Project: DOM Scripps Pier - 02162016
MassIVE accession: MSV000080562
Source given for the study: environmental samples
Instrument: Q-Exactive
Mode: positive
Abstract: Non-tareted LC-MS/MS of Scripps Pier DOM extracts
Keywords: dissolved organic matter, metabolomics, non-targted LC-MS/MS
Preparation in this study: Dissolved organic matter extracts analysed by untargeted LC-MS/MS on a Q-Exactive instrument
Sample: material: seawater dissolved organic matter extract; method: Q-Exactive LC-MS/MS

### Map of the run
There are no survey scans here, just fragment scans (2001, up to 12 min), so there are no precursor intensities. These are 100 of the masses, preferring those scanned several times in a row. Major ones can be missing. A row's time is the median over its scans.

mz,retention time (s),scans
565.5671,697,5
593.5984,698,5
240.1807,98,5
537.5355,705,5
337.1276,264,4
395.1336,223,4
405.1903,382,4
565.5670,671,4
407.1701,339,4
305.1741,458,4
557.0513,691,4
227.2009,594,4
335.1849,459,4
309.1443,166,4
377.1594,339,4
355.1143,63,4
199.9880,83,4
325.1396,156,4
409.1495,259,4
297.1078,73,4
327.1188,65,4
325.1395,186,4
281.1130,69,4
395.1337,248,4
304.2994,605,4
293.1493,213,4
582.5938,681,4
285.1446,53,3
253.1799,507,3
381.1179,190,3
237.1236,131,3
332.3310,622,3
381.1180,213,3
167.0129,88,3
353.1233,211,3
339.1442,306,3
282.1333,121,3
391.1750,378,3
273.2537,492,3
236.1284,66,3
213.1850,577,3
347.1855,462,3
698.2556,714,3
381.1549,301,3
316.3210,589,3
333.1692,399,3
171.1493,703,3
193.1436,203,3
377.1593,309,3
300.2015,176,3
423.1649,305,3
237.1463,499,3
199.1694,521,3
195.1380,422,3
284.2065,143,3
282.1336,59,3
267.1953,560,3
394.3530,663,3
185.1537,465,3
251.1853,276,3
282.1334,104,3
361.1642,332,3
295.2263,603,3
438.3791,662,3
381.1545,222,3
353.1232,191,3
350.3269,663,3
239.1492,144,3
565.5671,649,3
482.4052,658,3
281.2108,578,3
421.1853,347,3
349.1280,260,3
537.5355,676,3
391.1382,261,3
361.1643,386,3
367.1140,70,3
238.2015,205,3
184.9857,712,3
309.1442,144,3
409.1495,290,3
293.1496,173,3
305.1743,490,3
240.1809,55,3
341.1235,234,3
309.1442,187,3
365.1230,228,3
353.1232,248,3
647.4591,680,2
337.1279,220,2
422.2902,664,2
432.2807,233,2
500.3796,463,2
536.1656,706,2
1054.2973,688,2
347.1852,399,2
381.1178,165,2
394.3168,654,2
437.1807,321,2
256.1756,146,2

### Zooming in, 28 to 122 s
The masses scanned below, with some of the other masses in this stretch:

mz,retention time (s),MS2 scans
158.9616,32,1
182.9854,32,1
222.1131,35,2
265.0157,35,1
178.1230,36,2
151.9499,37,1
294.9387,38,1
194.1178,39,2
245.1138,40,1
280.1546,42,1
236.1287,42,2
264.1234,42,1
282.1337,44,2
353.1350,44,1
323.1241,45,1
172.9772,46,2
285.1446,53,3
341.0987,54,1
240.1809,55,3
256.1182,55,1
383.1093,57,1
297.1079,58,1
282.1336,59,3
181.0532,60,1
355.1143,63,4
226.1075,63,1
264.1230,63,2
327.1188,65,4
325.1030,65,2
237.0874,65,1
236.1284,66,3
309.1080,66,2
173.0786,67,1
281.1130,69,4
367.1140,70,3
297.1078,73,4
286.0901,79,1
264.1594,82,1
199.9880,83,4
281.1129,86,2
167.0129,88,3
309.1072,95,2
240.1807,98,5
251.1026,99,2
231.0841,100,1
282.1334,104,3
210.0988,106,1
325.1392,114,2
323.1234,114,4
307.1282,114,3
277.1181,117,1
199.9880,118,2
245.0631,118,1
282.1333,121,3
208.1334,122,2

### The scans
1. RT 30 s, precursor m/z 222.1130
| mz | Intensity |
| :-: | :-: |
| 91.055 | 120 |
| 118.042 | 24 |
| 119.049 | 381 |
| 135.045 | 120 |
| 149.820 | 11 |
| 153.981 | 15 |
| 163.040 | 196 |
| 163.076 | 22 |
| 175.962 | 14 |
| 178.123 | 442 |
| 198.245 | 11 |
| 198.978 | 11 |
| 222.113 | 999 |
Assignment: Composition C12H16NO3+; not identified further. (p = 1.00).
Peak formulas, by exact mass: 222.113 C12H16NO3+ (precursor); 178.123 C11H16NO+ loss of CO2; 163.076 C10H11O2+ loss of C2H5NO; 163.040 C9H7O3+ loss of C3H9N; 135.045 C8H7O2+ loss of C4H9NO; 119.049 C8H7O+; 91.055 C7H7+

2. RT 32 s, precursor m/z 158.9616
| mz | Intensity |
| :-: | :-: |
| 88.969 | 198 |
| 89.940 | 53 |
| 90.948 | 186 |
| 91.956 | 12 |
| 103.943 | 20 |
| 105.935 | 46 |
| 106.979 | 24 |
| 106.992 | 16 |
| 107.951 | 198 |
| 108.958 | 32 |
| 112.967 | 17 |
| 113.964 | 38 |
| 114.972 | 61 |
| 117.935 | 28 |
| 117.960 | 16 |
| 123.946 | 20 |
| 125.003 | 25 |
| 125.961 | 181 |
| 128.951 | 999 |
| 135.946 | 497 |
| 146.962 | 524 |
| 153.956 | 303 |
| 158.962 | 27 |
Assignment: Reads as salt cluster ion. (p = 0.80)

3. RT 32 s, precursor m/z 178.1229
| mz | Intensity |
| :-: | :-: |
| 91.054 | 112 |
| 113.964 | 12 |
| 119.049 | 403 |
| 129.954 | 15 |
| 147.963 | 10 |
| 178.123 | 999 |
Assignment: Composition C11H16NO+; not identified further. (p = 1.00).
Peak formulas, by exact mass: 178.123 C11H16NO+ (precursor); 119.049 C8H7O+ loss of C3H9N; 91.054 C7H7+ loss of C4H9NO

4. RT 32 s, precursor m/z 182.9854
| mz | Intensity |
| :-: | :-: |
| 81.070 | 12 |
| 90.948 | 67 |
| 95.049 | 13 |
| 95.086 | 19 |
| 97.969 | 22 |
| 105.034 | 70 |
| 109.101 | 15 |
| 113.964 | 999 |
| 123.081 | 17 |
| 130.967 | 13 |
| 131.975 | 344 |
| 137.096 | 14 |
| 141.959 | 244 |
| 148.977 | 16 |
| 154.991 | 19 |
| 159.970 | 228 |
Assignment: Reads as inorganic or metal-containing ion. (p = 0.80)

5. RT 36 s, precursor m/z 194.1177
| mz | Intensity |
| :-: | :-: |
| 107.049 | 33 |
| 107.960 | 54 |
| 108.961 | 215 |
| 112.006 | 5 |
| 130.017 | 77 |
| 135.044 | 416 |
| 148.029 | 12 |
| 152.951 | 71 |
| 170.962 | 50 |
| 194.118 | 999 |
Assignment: Composition C11H16NO2+; not identified further.

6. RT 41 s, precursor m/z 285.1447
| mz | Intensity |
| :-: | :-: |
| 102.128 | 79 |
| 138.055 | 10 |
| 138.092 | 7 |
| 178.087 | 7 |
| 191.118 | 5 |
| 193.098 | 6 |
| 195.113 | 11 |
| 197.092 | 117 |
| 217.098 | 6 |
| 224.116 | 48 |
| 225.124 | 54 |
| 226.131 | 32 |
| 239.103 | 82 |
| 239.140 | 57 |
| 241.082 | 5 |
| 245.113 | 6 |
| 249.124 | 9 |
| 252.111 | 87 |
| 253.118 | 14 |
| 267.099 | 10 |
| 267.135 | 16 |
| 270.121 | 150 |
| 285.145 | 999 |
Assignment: [M+H]+ of C13H20N2O5, probably Palythene, CC=CNC1=C(OC)C(=NCC(=O)O)CC(O)(CO)C1. (p = 0.76). Class: Carboxylic acids and derivatives.
Peak formulas, by exact mass: 285.145 C13H21N2O5+ (precursor); 270.121 C12H18N2O5+•; 267.135 C13H19N2O4+ loss of H2O; 253.118 C12H17N2O4+ loss of CH4O; 252.111 C12H16N2O4+•; 249.124 C13H17N2O3+ loss of 2 H2O; 245.113 C10H17N2O5+ loss of C3H4; 239.140 C12H19N2O3+ loss of CH2O2; 239.103 C11H15N2O4+ loss of C2H6O; 226.131 C11H18N2O3+•; 225.124 C11H17N2O3+ (*N=C1CC(O)(CO)CC(NC=CC)=C1OC); 224.116 C11H16N2O3+•; 197.092 C9H13N2O3+ loss of C4H8O2; 195.113 C10H15N2O2+ loss of C3H6O3; 178.087 C10H12NO2+; 138.092 C8H12NO+; 138.055 C7H8NO2+; 102.128 C6H16N+
Chance of each structure for C13H20N2O5 [M+H]+: Palythene, CC=CNC1=C(OC)C(=NCC(=O)O)CC(O)(CO)C1, p=0.76; none of these, p=0.24

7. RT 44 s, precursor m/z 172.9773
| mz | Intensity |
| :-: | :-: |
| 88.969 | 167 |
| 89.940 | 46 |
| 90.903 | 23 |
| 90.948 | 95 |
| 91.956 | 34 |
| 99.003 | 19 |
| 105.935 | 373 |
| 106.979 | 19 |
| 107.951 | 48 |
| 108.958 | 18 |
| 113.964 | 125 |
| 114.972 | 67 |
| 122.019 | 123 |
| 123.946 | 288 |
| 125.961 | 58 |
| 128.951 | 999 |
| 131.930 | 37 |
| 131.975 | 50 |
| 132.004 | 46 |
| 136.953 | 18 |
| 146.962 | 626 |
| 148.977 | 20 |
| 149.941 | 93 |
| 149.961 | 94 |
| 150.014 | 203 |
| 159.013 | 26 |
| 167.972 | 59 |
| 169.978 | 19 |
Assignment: Reads as inorganic or metal-containing ion. (p = 0.80)

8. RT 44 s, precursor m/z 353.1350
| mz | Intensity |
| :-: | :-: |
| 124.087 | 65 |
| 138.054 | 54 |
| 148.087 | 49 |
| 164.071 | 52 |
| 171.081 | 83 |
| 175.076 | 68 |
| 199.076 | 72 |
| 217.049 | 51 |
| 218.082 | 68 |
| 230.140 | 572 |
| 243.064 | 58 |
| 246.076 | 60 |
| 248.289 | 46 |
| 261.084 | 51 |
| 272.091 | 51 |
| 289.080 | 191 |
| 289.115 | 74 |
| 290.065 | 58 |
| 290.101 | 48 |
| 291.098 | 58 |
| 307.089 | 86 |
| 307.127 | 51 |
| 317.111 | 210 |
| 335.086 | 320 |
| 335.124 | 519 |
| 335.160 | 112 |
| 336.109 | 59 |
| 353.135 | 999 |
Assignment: Best ion formula, uncertain: C16H21N2O7+. This spectrum alone may not be enough to confirm it.

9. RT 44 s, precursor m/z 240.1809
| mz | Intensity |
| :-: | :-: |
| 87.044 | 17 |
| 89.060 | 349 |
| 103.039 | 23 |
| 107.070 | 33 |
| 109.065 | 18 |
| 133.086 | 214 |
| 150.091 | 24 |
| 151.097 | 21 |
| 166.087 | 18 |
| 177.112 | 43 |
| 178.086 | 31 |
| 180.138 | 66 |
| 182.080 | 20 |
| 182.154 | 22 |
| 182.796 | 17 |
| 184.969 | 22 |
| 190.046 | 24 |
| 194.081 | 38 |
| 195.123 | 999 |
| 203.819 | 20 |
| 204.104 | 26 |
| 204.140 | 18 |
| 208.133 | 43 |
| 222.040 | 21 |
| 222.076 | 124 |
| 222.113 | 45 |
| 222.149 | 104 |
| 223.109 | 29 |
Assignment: Best ion formula, uncertain: C10H26NO5+. This scan alone may not settle the call. (p = 0.73).
Peak formulas, by exact mass: 195.123 C8H19O5+ loss of C2H7N; 177.112 C8H17O4+; 89.060 C4H9O2+

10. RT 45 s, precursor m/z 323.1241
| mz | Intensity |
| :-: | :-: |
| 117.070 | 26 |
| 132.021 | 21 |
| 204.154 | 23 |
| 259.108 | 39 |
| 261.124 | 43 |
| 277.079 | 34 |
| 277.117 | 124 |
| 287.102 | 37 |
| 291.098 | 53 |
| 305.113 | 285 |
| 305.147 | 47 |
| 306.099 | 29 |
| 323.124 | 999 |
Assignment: Composition C15H19N2O6+; not identified further. (p = 0.94).
Peak formulas, by exact mass: 323.124 C15H19N2O6+ (precursor); 306.099 C15H16NO6+ loss of NH3; 305.113 C15H17N2O5+ loss of H2O; 291.098 C14H15N2O5+ loss of CH4O; 287.102 C15H15N2O4+ loss of 2 H2O; 261.124 C14H17N2O3+ loss of CH2O3; 259.108 C14H15N2O3+ loss of CH2O2 + H2O; 117.070 C9H9+

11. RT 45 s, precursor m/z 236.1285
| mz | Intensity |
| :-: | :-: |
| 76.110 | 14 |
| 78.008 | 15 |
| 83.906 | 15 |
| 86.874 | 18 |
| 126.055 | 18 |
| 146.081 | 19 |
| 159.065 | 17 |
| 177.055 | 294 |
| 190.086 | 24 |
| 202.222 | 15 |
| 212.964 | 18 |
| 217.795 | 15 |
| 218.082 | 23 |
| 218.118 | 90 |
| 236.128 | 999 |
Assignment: Ion C13H18NO3+, likely [M+H]+ of C13H17NO3; structure open. (p = 0.70).
Peak formulas, by exact mass: 236.128 C13H18NO3+ (precursor); 218.118 C13H16NO2+ loss of H2O; 190.086 C11H12NO2+ loss of C2H6O; 177.055 C10H9O3+ loss of C3H9N; 146.081 C6H12NO3+ loss of C7H6; 126.055 C6H8NO2+

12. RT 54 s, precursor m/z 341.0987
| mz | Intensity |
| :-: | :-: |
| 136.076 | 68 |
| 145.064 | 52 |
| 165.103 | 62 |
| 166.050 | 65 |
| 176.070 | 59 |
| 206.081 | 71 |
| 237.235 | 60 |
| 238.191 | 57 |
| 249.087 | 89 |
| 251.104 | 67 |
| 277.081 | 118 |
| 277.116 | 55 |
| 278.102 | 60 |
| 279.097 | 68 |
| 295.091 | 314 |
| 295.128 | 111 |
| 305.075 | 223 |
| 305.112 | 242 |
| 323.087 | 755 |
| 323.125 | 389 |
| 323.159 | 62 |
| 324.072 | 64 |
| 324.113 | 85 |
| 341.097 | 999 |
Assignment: Fragments with one fitting formula: 165.103 C9H13N2O+, 136.076 C8H10NO+.

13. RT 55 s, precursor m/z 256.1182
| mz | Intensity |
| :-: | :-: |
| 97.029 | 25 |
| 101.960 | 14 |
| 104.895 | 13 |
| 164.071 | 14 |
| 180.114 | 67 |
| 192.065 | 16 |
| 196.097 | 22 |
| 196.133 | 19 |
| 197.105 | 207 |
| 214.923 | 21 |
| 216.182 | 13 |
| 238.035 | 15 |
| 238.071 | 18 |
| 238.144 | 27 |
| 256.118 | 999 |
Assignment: Best ion formula, uncertain: C12H18NO5+. This scan alone may not settle the call. (p = 0.71).
Peak formulas, by exact mass: 256.118 C12H18NO5+ (precursor); 197.105 C10H15NO3+•; 196.097 C10H14NO3+ loss of C2H4O2; 192.065 C10H10NO3+; 180.114 C11H16O2+•; 164.071 C9H10NO2+ loss of C3H8O3; 97.029 C5H5O2+

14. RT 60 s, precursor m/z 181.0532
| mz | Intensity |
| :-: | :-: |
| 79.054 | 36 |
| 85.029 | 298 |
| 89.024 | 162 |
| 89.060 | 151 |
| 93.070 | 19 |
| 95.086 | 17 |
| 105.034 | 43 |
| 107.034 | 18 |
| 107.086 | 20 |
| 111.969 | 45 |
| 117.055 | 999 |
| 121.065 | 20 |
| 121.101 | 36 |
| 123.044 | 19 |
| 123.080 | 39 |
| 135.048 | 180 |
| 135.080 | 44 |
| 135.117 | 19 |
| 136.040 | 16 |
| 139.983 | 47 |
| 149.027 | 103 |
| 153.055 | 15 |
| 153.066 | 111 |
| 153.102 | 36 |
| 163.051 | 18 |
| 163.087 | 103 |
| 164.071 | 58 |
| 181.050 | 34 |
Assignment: Ion C6H13O4S+, likely [M+H]+ of C6H12O4S; structure open. (p = 0.89).
Peak formulas, by exact mass: 149.027 C5H9O3S+ loss of CH4O; 135.048 C5H11O2S+ loss of CH2O2; 117.055 C5H9O3+ loss of CH4OS; 89.060 C4H9O2+ loss of C2H4O2S; 89.024 C3H5O3+ loss of C3H8OS; 85.029 C4H5O2+

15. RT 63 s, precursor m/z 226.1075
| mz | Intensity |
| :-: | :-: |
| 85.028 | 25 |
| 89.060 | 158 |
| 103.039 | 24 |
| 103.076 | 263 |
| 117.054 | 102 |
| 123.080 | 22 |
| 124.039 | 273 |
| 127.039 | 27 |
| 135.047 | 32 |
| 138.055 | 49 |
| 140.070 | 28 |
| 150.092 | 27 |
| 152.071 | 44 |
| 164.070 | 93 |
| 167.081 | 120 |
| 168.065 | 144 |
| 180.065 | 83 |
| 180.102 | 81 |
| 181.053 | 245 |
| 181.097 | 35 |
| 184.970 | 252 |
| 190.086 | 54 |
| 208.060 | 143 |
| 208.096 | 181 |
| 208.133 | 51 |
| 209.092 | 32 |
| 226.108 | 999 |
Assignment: Best ion formula, uncertain: C11H16NO4+. (p = 0.82).
Peak formulas, by exact mass: 226.108 C11H16NO4+ (precursor); 208.096 C11H14NO3+ loss of H2O; 190.086 C11H12NO2+ loss of 2 H2O; 180.102 C10H14NO2+ loss of CH2O2; 180.065 C9H10NO3+ loss of C2H6O; 168.065 C8H10NO3+ loss of C3H6O; 152.071 C8H10NO2+ loss of C3H6O2; 150.092 C9H12NO+ loss of C2H4O3; 140.070 C7H10NO2+ loss of C4H6O2; 138.055 C7H8NO2+ loss of C4H8O2; 127.039 C6H7O3+ loss of C5H9NO; 124.039 C6H6NO2+; 123.080 C8H11O+; 117.054 C5H9O3+; 103.076 C5H11O2+; 103.039 C4H7O3+; 89.060 C4H9O2+; 85.028 C4H5O2+

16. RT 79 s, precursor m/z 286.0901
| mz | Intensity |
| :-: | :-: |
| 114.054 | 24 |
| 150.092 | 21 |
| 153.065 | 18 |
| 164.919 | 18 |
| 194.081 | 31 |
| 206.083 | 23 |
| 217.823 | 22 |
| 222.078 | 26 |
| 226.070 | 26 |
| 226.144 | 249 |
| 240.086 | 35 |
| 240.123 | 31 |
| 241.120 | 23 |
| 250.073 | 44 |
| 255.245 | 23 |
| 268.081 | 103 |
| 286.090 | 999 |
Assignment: Best ion formula, uncertain: C10H17NNaO7+.

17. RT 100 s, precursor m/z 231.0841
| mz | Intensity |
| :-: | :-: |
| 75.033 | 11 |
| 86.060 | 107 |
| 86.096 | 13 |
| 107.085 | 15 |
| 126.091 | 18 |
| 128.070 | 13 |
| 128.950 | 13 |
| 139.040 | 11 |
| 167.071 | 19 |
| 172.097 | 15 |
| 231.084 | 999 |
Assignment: Fragments with one fitting formula: 126.091 C7H12NO+, 107.085 C8H11+, 86.060 C4H8NO+.

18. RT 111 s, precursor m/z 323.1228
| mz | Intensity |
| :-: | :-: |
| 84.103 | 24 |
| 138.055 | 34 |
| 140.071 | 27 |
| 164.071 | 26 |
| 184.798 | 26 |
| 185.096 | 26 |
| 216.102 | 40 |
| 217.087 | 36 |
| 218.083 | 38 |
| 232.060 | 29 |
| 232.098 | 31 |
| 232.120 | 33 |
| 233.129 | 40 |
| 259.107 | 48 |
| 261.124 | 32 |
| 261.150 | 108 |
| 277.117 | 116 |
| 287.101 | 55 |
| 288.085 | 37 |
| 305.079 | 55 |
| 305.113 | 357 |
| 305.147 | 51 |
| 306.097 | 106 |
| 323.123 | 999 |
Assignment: Best ion formula, uncertain: C15H19N2O6+. (p = 0.79).
Peak formulas, by exact mass: 323.123 C15H19N2O6+ (precursor); 306.097 C15H16NO6+ loss of NH3; 305.113 C15H17N2O5+ loss of H2O; 261.124 C14H17N2O3+ loss of CH2O3; 233.129 C13H17N2O2+ loss of C2H2O4; 232.098 C13H14NO3+ loss of C2H5NO3; 232.060 C12H10NO4+ loss of C3H9NO2; 217.087 C13H13O3+; 216.102 C13H14NO2+; 185.096 C13H13O+; 164.071 C9H10NO2+; 140.071 C7H10NO2+; 138.055 C7H8NO2+

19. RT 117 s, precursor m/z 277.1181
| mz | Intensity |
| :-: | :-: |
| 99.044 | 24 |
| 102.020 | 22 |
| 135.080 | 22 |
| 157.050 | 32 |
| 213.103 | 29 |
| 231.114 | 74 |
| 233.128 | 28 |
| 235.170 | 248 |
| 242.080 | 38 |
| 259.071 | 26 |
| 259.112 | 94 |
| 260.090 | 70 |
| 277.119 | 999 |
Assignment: Best ion formula, uncertain: C14H17N2O4+.

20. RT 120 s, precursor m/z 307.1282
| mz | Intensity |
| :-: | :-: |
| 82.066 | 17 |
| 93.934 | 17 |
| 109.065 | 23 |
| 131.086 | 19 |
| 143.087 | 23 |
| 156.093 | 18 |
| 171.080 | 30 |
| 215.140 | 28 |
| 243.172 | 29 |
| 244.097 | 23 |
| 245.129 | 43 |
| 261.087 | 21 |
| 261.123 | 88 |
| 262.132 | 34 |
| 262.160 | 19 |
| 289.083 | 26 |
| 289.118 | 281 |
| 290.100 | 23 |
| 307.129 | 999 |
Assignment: Best ion formula, uncertain: C15H19N2O5+. This scan alone may not settle the call. (p = 0.79).
Peak formulas, by exact mass: 307.129 C15H19N2O5+ (precursor); 289.118 C15H17N2O4+ loss of H2O; 262.132 C14H18N2O3+•; 261.123 C14H17N2O3+ loss of CH2O2; 261.087 C13H13N2O4+ loss of C2H6O; 245.129 C14H17N2O2+ loss of CH2O3; 244.097 C14H14NO3+ loss of CH5NO2; 171.080 C12H11O+; 143.087 C11H11+; 131.086 C10H11+; 109.065 C7H9O+; 82.066 C5H8N+

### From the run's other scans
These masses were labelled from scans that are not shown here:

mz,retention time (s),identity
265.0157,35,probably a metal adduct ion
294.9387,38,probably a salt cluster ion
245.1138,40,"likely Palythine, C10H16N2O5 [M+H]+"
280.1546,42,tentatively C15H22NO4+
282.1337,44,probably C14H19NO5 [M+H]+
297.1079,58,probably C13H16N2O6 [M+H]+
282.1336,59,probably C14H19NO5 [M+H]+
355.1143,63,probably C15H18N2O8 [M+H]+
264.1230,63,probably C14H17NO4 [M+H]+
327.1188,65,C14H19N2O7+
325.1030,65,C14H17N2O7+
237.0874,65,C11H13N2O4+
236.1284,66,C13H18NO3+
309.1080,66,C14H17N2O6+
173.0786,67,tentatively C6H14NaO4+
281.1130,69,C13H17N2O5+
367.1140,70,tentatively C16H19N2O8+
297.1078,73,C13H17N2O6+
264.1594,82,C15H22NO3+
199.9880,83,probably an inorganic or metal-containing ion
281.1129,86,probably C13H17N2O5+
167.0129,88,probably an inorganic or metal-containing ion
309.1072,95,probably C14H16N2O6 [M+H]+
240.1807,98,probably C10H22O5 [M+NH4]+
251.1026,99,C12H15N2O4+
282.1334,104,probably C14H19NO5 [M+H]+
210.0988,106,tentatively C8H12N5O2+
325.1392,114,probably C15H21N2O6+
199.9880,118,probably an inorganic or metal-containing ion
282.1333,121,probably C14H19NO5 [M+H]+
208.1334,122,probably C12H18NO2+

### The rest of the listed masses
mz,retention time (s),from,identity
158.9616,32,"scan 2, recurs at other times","probably a salt cluster ion (perhaps background, or a peak's tail)"
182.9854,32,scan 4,probably an inorganic or metal-containing ion
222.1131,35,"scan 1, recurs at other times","C12H16NO3+ (perhaps background, or a peak's tail)"
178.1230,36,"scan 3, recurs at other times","C11H16NO+ (perhaps background, or a peak's tail)"
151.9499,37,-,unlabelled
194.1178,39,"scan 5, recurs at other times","probably C11H16NO2+ (perhaps background, or a peak's tail)"
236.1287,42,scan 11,probably C13H17NO3 [M+H]+
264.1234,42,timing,probably [M+H-H2O]+ of the molecule that gives 282.1337 (C14H19NO5)
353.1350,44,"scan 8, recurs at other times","tentatively C16H21N2O7+ (perhaps background, or a peak's tail)"
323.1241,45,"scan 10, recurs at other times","C15H19N2O6+ (perhaps background, or a peak's tail)"
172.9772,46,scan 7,probably an inorganic or metal-containing ion
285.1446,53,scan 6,"likely Palythene, C13H20N2O5 [M+H]+"
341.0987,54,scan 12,unlabelled
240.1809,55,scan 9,tentatively C10H26NO5+
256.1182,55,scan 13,tentatively C12H18NO5+
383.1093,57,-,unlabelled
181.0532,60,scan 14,probably C6H12O4S [M+H]+
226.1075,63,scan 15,tentatively C11H16NO4+
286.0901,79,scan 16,tentatively C10H17NNaO7+
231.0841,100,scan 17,unlabelled
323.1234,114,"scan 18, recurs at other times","tentatively C15H19N2O6+ (perhaps background, or a peak's tail)"
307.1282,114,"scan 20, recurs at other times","tentatively C15H19N2O5+ (perhaps background, or a peak's tail)"
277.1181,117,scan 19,tentatively C14H17N2O4+
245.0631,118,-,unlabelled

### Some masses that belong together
- At 44 s, 2 masses probably come from one molecule, C14H19NO5: 282.1337 [M+H]+ and 264.1234 [M+H-H2O]+.